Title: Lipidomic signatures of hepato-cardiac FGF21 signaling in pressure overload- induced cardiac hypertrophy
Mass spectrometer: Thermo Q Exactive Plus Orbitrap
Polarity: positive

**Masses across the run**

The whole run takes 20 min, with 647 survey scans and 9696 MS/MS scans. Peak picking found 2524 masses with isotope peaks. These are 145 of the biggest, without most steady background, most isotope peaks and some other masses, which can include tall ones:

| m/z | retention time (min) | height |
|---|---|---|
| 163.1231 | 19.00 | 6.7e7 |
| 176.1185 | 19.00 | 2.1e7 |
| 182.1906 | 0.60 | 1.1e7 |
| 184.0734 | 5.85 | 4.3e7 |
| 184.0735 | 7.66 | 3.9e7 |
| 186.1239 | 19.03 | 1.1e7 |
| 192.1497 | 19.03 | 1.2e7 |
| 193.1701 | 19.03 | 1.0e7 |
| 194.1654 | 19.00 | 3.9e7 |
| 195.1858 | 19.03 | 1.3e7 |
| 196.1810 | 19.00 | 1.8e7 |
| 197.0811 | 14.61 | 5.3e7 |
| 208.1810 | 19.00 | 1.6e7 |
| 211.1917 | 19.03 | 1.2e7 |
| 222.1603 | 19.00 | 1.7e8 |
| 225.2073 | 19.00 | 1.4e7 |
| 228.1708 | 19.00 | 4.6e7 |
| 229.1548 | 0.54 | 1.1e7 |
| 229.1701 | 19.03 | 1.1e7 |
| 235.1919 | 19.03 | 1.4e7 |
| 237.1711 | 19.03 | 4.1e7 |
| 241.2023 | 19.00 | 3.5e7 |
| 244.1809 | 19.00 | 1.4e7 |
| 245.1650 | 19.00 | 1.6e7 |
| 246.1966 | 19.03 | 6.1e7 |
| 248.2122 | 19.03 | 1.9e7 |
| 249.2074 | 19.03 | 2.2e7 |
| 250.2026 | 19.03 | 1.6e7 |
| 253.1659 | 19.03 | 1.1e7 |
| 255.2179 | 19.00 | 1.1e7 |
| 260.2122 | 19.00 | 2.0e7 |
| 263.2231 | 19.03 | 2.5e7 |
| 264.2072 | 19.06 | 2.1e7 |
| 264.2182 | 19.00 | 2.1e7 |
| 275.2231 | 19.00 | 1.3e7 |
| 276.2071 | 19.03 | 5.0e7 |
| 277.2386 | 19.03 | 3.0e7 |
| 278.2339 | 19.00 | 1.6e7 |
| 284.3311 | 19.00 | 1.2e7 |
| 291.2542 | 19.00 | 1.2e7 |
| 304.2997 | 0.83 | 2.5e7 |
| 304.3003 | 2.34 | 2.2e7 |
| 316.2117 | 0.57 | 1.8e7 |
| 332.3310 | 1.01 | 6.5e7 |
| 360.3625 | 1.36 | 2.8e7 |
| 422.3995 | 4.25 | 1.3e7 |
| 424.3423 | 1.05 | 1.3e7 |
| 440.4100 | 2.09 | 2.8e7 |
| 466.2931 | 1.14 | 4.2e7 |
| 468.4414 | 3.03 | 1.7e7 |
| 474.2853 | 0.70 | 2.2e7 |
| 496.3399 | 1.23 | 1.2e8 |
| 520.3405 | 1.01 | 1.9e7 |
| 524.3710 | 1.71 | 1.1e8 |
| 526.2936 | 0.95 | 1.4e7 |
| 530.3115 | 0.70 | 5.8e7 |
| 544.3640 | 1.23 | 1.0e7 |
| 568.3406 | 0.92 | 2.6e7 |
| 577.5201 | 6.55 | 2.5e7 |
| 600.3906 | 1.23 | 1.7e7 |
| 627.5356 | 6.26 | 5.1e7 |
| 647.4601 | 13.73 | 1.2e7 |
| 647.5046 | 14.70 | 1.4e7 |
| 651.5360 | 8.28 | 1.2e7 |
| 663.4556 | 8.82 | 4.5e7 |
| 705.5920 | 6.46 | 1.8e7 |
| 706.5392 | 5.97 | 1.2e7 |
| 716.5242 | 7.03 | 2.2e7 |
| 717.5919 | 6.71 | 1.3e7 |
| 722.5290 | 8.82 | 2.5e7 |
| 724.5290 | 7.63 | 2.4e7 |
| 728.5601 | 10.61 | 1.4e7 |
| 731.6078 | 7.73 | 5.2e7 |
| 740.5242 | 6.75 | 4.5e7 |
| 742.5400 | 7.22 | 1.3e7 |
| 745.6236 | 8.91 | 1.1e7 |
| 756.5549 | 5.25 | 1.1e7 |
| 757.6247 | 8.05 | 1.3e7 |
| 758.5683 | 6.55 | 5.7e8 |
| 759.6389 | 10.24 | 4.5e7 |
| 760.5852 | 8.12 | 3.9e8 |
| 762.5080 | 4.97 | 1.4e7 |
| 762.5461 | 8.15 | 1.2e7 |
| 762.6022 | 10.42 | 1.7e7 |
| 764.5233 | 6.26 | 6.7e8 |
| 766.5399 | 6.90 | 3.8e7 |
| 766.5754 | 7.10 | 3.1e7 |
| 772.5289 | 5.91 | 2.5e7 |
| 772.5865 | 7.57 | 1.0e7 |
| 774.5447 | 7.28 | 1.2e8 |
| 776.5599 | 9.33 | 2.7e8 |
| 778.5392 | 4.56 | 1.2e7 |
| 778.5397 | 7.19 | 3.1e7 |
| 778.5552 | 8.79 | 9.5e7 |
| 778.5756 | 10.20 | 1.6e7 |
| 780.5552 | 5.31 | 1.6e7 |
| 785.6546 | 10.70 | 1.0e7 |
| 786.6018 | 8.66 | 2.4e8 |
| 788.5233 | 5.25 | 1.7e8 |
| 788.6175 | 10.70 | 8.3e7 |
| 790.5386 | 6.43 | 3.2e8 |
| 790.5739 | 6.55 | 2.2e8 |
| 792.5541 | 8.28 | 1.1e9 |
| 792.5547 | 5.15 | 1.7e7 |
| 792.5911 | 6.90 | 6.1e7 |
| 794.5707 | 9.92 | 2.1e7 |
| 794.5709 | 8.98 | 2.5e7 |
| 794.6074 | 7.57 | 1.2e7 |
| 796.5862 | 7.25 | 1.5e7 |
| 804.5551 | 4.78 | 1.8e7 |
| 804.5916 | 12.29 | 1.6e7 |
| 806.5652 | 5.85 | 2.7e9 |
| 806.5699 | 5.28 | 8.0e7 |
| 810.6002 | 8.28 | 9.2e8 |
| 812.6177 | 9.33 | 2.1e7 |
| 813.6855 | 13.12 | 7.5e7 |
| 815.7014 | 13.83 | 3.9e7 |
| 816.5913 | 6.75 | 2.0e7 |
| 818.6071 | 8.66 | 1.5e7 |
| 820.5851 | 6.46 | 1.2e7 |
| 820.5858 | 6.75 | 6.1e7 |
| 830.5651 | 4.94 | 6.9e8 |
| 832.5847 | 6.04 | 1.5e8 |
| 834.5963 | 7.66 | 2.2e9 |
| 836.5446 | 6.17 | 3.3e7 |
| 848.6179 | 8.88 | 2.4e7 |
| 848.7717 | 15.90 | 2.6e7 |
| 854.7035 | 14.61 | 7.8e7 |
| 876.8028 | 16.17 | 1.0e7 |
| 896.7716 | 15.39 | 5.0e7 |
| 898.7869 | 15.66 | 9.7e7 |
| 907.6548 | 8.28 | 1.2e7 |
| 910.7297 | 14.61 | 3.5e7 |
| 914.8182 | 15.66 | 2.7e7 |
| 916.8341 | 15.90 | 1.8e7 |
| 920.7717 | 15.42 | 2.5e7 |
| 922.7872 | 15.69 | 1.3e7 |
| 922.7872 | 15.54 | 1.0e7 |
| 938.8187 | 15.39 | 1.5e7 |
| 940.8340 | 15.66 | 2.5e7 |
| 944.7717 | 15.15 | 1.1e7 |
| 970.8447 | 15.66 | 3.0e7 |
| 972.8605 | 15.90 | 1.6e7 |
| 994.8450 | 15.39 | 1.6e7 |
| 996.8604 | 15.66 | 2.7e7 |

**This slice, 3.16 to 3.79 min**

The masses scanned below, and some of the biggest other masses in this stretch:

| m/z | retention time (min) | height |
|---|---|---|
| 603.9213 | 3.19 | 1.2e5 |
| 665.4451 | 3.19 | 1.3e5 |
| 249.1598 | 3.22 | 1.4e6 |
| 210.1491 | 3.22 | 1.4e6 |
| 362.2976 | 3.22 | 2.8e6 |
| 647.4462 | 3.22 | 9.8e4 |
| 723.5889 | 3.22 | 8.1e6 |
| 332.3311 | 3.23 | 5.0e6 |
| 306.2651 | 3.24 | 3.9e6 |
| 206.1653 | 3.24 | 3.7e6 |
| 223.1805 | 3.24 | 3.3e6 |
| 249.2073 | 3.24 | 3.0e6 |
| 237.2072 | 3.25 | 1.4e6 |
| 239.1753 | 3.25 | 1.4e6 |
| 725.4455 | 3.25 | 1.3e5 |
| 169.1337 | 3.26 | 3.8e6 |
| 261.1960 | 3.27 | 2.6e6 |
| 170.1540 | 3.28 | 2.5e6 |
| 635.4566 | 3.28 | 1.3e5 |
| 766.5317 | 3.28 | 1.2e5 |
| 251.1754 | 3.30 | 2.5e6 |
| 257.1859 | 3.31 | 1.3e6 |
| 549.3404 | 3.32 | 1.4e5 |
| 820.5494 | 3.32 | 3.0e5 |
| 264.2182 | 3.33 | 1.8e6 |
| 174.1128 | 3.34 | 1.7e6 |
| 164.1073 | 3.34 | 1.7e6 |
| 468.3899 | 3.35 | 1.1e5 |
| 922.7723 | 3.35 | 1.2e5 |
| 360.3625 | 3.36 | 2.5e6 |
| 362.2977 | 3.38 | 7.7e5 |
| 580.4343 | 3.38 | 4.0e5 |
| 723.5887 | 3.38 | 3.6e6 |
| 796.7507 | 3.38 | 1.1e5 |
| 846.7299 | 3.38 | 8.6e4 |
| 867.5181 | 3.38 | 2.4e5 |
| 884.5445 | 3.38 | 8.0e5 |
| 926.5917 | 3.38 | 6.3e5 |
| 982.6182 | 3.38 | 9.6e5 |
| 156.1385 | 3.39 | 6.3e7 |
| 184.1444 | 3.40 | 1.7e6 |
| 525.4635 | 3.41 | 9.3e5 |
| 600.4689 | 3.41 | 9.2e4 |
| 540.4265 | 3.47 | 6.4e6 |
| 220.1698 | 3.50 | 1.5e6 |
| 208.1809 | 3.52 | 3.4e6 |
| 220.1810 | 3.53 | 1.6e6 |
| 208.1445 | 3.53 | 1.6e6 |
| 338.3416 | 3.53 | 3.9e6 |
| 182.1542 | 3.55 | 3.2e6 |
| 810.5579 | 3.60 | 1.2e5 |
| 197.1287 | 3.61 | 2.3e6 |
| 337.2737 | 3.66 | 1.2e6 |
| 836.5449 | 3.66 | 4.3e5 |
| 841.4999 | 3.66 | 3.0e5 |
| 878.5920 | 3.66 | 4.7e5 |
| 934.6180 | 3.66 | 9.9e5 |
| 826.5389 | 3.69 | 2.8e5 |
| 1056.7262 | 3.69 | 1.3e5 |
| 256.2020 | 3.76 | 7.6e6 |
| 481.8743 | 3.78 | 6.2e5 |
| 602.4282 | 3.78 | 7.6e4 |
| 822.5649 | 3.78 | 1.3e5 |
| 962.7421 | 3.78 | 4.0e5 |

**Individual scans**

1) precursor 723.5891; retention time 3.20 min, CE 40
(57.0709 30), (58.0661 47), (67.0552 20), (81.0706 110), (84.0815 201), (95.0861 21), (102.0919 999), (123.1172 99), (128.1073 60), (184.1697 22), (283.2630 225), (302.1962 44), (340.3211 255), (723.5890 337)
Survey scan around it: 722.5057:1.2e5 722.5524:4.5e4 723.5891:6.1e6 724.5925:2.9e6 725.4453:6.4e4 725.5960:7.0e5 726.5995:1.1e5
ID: Ion formula probably C42H79N2O7+. (p = 0.69)

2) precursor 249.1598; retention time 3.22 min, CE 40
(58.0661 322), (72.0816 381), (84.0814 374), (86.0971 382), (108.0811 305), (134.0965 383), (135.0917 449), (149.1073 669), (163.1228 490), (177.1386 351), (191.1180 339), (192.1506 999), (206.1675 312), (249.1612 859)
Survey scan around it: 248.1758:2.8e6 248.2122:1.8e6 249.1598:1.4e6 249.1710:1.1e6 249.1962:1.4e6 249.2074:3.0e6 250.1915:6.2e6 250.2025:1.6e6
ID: Fragments with one fitting formula: 108.0811 C7H10N+, 86.0971 C5H12N+, 84.0814 C5H10N+, 72.0816 C4H10N+, 58.0661 C3H8N+. Often a marker: 86.0971 (leucine or isoleucine immonium), 84.0814 (lysine or pipecolate immonium); isomers are possible. Formula: undetermined. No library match. The spectrum may be mixed.

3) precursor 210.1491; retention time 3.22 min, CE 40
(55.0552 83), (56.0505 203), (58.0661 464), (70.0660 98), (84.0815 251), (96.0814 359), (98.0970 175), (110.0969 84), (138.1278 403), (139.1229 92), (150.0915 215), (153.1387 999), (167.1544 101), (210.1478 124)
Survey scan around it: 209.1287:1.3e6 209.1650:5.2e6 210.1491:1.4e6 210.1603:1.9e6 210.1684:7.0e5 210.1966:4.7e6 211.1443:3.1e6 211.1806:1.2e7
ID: Ion formula probably C12H20NO2+. This spectrum alone may not be enough to confirm it. (p = 0.79) The spectrum may be mixed.

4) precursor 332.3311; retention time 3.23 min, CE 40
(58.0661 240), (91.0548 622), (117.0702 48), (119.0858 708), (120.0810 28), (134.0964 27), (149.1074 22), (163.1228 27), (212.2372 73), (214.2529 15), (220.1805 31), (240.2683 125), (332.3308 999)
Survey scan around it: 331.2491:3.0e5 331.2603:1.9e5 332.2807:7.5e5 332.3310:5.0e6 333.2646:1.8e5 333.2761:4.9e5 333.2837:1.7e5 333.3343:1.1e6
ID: Fragments with one fitting formula: 119.0858 C9H11+, 117.0702 C9H9+, 91.0548 C7H7+, 58.0661 C3H8N+. Often a marker: 91.0548 (benzyl or tropylium); isomers are possible. Tentative formulas, best first: C23H42N+ 0.81. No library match.

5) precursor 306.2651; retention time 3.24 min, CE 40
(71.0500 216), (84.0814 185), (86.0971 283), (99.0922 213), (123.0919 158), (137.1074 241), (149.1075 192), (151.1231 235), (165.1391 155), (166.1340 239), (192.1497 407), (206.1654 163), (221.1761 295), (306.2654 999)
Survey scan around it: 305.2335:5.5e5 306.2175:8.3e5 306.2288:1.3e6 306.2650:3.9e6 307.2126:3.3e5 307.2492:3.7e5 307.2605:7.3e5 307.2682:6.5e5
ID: Fragments with one fitting formula: 166.1340 C9H16N3+, 151.1231 C9H15N2+, 137.1074 C8H13N2+, 86.0971 C5H12N+, 71.0500 C4H7O+. Often a marker: 86.0971 (leucine or isoleucine immonium); isomers are possible. Formula: undetermined. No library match.

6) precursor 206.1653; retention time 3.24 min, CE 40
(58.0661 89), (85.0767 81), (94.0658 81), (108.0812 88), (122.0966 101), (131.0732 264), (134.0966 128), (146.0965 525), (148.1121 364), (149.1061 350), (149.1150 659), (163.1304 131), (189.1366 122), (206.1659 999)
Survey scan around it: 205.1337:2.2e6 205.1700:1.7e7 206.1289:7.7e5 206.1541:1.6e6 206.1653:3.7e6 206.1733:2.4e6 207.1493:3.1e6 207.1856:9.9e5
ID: Fragments with one fitting formula: 108.0812 C7H10N+, 94.0658 C6H8N+, 85.0767 C4H9N2+, 58.0661 C3H8N+. Formula: undetermined. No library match. The spectrum may be mixed.

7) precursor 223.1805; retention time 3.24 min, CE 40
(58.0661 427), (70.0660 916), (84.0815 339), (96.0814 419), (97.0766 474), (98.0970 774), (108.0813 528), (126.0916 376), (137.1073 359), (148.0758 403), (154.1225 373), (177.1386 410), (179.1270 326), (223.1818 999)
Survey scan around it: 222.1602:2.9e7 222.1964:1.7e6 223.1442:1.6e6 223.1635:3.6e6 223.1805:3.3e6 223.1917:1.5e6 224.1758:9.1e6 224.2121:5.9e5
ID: Mass differences fit C2H6O to 177.1386. Ion formula probably C13H23N2O+. Another ion of the same compound would help confirm this. (p = 0.90) The spectrum may be mixed.

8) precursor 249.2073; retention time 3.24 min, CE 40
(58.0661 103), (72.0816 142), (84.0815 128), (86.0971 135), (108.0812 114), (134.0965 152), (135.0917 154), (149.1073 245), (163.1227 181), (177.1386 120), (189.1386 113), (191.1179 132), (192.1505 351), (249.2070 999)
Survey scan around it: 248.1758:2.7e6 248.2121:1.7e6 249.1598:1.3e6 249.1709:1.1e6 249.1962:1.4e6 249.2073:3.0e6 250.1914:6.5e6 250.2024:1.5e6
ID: Fragments with one fitting formula: 108.0812 C7H10N+, 86.0971 C5H12N+, 84.0815 C5H10N+, 72.0816 C4H10N+, 58.0661 C3H8N+. Often a marker: 86.0971 (leucine or isoleucine immonium), 84.0815 (lysine or pipecolate immonium); isomers are possible. Formula: undetermined. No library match. The spectrum may be mixed.

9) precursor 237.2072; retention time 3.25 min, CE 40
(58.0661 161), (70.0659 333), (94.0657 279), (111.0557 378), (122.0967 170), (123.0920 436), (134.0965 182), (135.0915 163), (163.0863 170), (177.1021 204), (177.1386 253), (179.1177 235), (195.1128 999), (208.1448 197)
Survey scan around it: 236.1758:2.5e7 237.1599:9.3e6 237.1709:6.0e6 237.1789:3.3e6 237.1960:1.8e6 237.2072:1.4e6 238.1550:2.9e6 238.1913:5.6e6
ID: Ion formula probably C13H25N4+. Another ion of the same compound would help confirm this. (p = 0.83) The spectrum may be mixed.

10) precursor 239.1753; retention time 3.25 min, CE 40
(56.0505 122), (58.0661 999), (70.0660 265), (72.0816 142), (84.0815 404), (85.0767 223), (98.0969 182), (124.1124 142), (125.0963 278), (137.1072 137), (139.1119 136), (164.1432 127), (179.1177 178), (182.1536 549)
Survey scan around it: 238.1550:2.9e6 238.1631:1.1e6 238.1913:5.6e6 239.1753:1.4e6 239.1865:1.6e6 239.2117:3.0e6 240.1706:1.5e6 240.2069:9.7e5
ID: Ion formula probably C13H23N2O2+. Another ion of the same compound would help confirm this. (p = 0.82) The spectrum may be mixed.

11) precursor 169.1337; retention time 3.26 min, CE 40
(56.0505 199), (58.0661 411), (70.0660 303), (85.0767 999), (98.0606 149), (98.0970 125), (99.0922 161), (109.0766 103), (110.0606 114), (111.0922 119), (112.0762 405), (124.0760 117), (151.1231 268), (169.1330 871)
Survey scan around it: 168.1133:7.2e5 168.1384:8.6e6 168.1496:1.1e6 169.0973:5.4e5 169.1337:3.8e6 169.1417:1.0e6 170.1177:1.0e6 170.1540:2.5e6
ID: Ion formula C9H17N2O+; adduct and structure open. (p = 0.99)

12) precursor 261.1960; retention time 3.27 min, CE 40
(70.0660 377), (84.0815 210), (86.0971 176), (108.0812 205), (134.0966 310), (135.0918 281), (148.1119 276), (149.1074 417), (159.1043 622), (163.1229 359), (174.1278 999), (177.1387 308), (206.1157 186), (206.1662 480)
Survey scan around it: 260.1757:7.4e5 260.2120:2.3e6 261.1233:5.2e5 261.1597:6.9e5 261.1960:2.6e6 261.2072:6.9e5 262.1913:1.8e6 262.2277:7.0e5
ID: Ion formula probably C16H25N2O+. Another ion of the same compound would help confirm this. (p = 0.57) The spectrum may be mixed.

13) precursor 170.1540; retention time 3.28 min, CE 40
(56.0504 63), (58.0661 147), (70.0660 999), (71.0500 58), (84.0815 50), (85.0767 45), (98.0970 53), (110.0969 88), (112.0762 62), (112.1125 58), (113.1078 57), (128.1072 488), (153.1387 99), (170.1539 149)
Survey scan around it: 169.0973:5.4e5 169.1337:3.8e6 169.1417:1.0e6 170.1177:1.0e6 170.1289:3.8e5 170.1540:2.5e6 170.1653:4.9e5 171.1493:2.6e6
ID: Mass differences fit C3H6 to 128.1072. Likely formula C10H19NO ([M+H]+, ion C10H20NO+). (p = 0.73)

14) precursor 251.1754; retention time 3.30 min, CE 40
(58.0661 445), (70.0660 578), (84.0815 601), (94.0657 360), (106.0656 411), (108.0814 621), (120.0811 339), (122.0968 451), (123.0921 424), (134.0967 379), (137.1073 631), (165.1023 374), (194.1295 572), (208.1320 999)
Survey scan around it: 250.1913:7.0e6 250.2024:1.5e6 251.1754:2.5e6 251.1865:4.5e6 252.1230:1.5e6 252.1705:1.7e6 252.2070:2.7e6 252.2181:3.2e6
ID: Ion formula probably C14H23N2O2+. This spectrum alone may not be enough to confirm it. (p = 0.59) The spectrum may be mixed.

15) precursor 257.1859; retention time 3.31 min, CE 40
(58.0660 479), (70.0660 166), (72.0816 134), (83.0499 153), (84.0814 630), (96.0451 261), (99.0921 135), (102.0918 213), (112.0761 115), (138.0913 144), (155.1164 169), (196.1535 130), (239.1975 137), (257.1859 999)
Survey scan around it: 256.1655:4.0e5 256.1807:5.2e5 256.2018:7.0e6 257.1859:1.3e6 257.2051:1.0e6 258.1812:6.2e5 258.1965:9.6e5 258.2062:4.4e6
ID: Ion formula probably C13H25N2O3+. This spectrum alone may not be enough to confirm it. (p = 0.70) The spectrum may be mixed.

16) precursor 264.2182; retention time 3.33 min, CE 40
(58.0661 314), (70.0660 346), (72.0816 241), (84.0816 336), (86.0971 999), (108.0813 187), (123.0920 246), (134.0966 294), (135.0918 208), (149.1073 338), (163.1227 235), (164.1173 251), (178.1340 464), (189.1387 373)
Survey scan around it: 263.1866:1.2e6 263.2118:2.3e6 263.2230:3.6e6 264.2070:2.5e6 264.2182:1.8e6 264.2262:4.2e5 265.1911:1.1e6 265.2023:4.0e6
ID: Fragments with one fitting formula: 123.0920 C7H11N2+, 86.0971 C5H12N+, 72.0816 C4H10N+, 58.0661 C3H8N+. Often a marker: 86.0971 (leucine or isoleucine immonium); isomers are possible. Formula: undetermined. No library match. The spectrum may be mixed.

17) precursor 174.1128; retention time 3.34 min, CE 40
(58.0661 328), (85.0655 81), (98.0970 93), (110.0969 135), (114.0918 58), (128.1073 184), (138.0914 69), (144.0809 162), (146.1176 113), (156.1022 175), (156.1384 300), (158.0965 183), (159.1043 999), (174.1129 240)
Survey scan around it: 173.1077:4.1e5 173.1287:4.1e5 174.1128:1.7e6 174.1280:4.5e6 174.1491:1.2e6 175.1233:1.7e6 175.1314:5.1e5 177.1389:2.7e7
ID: Likely formula C8H15NO3 ([M+H]+, ion C8H16NO3+). The spectrum may be mixed.

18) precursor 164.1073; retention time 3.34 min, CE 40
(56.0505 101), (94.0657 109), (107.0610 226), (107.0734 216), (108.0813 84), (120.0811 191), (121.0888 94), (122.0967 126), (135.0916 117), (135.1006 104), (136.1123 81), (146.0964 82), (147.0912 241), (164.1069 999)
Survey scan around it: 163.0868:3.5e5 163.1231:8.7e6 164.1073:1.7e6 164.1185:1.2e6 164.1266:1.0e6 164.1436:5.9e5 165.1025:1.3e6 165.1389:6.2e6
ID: Mass differences fit H2O to 146.0964, CO to 136.1123. Ion formula C10H14NO+; adduct and structure open. (p = 0.92) The spectrum may be mixed.

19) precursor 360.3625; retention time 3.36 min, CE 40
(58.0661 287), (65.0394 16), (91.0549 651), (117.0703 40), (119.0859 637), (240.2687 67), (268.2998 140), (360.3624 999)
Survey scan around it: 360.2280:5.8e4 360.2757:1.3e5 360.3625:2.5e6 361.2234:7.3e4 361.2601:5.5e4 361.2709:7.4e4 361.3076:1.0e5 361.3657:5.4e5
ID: Fragment formulas: 119.0859 C9H11+, 117.0703 C9H9+, 91.0549 C7H7+, 58.0661 C3H8N+. Ion formula C25H46N+; adduct and structure open. (p = 1.00) Class: Benzene and substituted derivatives.

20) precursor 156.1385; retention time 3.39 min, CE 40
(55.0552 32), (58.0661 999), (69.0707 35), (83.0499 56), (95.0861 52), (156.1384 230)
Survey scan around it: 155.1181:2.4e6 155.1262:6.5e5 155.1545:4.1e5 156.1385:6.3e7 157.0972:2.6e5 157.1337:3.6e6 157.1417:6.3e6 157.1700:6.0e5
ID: Ion formula C9H18NO+; adduct and structure open. (p = 1.00) Class: Piperidines.

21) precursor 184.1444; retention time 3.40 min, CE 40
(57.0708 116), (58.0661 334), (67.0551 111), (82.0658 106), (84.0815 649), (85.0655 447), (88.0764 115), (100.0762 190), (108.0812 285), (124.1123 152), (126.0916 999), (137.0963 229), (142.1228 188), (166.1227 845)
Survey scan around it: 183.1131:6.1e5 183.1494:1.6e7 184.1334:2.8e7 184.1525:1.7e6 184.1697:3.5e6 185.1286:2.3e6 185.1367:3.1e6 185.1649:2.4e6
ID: Ion formula C9H18N3O+; adduct and structure open. Another ion of the same compound would help confirm this. (p = 0.90)

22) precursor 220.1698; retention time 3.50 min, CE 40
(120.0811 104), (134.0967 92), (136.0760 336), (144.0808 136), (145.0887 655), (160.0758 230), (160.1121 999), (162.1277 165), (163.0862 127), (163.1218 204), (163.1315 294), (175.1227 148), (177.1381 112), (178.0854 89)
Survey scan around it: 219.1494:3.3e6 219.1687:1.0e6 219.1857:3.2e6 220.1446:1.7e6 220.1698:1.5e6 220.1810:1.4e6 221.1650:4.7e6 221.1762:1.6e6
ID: Likely formula C14H21NO ([M+H]+, ion C14H22NO+). (p = 0.94)

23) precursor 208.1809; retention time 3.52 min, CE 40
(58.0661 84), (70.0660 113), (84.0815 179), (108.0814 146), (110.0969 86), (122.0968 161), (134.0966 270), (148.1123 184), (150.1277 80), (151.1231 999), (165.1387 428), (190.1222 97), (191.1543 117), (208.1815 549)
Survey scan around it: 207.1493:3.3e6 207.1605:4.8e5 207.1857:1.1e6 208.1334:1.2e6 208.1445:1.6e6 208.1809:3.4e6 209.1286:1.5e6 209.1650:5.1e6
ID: Fragments: 165.1387 C10H17N2+, 151.1231 C9H15N2+, 148.1123 C10H14N+. Ion formula C12H22N3+; adduct and structure open. (p = 0.92)

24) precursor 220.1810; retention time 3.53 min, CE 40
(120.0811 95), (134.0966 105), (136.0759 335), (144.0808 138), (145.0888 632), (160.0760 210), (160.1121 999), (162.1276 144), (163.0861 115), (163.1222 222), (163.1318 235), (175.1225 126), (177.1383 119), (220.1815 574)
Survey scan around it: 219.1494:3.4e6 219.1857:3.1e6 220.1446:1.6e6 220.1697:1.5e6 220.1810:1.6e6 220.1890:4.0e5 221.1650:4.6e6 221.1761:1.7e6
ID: Ion formula C13H22N3+; adduct and structure open. Another ion of the same compound would help confirm this. (p = 0.94)

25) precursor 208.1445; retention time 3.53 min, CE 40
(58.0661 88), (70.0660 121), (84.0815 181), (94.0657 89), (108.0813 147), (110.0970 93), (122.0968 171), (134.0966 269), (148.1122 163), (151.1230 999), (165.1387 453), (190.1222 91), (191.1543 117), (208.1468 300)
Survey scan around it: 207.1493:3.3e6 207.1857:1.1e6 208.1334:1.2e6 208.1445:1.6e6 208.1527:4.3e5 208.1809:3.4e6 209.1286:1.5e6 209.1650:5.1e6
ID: Ion formula C11H18N3O+; adduct and structure open. Another ion of the same compound would help confirm this. (p = 0.91)

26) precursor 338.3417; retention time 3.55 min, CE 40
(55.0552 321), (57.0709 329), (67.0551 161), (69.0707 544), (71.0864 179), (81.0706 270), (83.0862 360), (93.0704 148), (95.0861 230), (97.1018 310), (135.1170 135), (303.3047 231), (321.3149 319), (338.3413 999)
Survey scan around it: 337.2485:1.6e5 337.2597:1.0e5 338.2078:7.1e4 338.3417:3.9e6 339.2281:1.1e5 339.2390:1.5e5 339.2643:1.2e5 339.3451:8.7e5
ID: Fragment formulas: 83.0862 C6H11+, 69.0707 C5H9+, 57.0709 C4H9+. FA 22:1 amide, C22H43NO, [M+H]+ (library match).

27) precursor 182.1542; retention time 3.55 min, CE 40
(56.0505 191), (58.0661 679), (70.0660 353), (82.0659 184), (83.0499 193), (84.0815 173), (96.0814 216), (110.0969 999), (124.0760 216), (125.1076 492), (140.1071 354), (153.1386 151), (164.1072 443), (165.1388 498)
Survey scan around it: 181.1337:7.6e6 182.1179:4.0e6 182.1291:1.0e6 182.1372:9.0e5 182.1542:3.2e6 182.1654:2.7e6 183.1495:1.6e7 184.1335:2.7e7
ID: Fragments: 140.1071 C8H14NO+, 110.0969 C7H12N+, 58.0661 C3H8N+. Ion formula C11H20NO+; adduct and structure open. (p = 0.91)

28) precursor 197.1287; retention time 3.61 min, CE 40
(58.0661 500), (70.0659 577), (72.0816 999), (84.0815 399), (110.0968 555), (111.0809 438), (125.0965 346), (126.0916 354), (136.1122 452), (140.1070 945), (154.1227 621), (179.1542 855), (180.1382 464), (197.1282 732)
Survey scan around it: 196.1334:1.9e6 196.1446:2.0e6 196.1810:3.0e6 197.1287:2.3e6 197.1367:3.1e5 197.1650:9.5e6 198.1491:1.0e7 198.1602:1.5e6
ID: Ion formula C10H17N2O2+; adduct and structure open. (p = 0.95)

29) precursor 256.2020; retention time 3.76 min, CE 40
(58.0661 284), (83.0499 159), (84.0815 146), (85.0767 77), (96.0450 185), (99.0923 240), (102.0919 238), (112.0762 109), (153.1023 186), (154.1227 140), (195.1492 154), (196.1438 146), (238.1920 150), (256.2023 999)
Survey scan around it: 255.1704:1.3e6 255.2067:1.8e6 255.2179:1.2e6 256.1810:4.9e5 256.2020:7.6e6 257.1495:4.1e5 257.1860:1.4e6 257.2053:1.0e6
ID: Best formula C13H25N3O2 as [M+H]+; not identified further.

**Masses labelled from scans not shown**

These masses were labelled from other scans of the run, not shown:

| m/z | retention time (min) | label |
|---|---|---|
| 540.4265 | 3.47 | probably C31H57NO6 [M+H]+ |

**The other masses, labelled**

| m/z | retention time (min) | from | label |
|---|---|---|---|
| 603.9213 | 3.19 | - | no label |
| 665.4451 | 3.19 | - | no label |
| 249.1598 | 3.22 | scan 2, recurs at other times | no label (perhaps background, or a peak's tail) |
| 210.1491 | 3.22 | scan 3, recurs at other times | tentatively C12H20NO2+ (the spectrum may be mixed) (perhaps background, or a peak's tail) |
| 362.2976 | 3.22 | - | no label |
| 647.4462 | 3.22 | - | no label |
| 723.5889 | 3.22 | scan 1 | tentatively C42H79N2O7+ |
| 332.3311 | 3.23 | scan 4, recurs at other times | no label (perhaps background, or a peak's tail) |
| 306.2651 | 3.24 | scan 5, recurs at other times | no label (perhaps background, or a peak's tail) |
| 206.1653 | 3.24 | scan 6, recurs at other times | no label (perhaps background, or a peak's tail) |
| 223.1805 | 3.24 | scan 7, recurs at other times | tentatively C13H23N2O+ (the spectrum may be mixed) (perhaps background, or a peak's tail) |
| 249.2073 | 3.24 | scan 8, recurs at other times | no label (perhaps background, or a peak's tail) |
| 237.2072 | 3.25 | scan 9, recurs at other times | tentatively C13H25N4+ (the spectrum may be mixed) (perhaps background, or a peak's tail) |
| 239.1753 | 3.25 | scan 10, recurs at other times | tentatively C13H23N2O2+ (the spectrum may be mixed) (perhaps background, or a peak's tail) |
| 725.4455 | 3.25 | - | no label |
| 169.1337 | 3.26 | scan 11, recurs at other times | C9H17N2O+ (perhaps background, or a peak's tail) |
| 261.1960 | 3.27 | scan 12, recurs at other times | tentatively C16H25N2O+ (the spectrum may be mixed) (perhaps background, or a peak's tail) |
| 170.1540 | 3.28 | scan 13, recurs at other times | probably C10H19NO [M+H]+ (perhaps background, or a peak's tail) |
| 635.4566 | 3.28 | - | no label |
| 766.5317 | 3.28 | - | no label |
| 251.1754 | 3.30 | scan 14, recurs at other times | tentatively C14H23N2O2+ (the spectrum may be mixed) (perhaps background, or a peak's tail) |
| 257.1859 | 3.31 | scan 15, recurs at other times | tentatively C13H25N2O3+ (the spectrum may be mixed) (perhaps background, or a peak's tail) |
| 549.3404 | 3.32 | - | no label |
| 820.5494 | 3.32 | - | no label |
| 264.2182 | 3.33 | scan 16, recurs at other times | no label (perhaps background, or a peak's tail) |
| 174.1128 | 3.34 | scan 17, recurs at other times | probably C8H15NO3 [M+H]+ (the spectrum may be mixed) (perhaps background, or a peak's tail) |
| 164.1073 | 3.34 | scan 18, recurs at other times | C10H14NO+ (the spectrum may be mixed) (perhaps background, or a peak's tail) |
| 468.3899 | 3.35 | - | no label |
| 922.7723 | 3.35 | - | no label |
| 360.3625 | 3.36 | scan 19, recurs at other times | C25H46N+ (perhaps background, or a peak's tail) |
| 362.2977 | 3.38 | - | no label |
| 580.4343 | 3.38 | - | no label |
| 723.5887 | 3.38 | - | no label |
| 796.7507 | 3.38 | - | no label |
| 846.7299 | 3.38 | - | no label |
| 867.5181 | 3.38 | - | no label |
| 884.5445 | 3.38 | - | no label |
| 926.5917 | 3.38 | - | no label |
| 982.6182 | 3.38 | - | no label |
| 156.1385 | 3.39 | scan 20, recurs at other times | C9H18NO+ (perhaps background, or a peak's tail) |
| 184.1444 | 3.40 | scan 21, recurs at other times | probably C9H18N3O+ (perhaps background, or a peak's tail) |
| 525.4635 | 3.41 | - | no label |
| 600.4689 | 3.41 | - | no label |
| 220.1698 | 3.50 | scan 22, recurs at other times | probably C14H21NO [M+H]+ (perhaps background, or a peak's tail) |
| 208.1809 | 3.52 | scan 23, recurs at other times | C12H22N3+ (perhaps background, or a peak's tail) |
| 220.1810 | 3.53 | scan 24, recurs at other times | probably C13H22N3+ (perhaps background, or a peak's tail) |
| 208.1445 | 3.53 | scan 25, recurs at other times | probably C11H18N3O+ (perhaps background, or a peak's tail) |
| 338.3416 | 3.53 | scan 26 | putatively FA 22:1 amide, C22H43NO [M+H]+, usually a lab contaminant |
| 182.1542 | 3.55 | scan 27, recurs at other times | C11H20NO+ (perhaps background, or a peak's tail) |
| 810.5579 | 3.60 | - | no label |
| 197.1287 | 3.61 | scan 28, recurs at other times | C10H17N2O2+ (perhaps background, or a peak's tail) |
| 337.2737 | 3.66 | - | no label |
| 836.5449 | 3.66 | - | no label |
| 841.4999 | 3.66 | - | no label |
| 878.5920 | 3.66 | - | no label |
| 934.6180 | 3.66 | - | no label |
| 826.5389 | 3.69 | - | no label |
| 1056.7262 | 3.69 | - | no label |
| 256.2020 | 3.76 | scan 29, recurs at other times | probably C13H25N3O2 [M+H]+ (perhaps background, or a peak's tail) |
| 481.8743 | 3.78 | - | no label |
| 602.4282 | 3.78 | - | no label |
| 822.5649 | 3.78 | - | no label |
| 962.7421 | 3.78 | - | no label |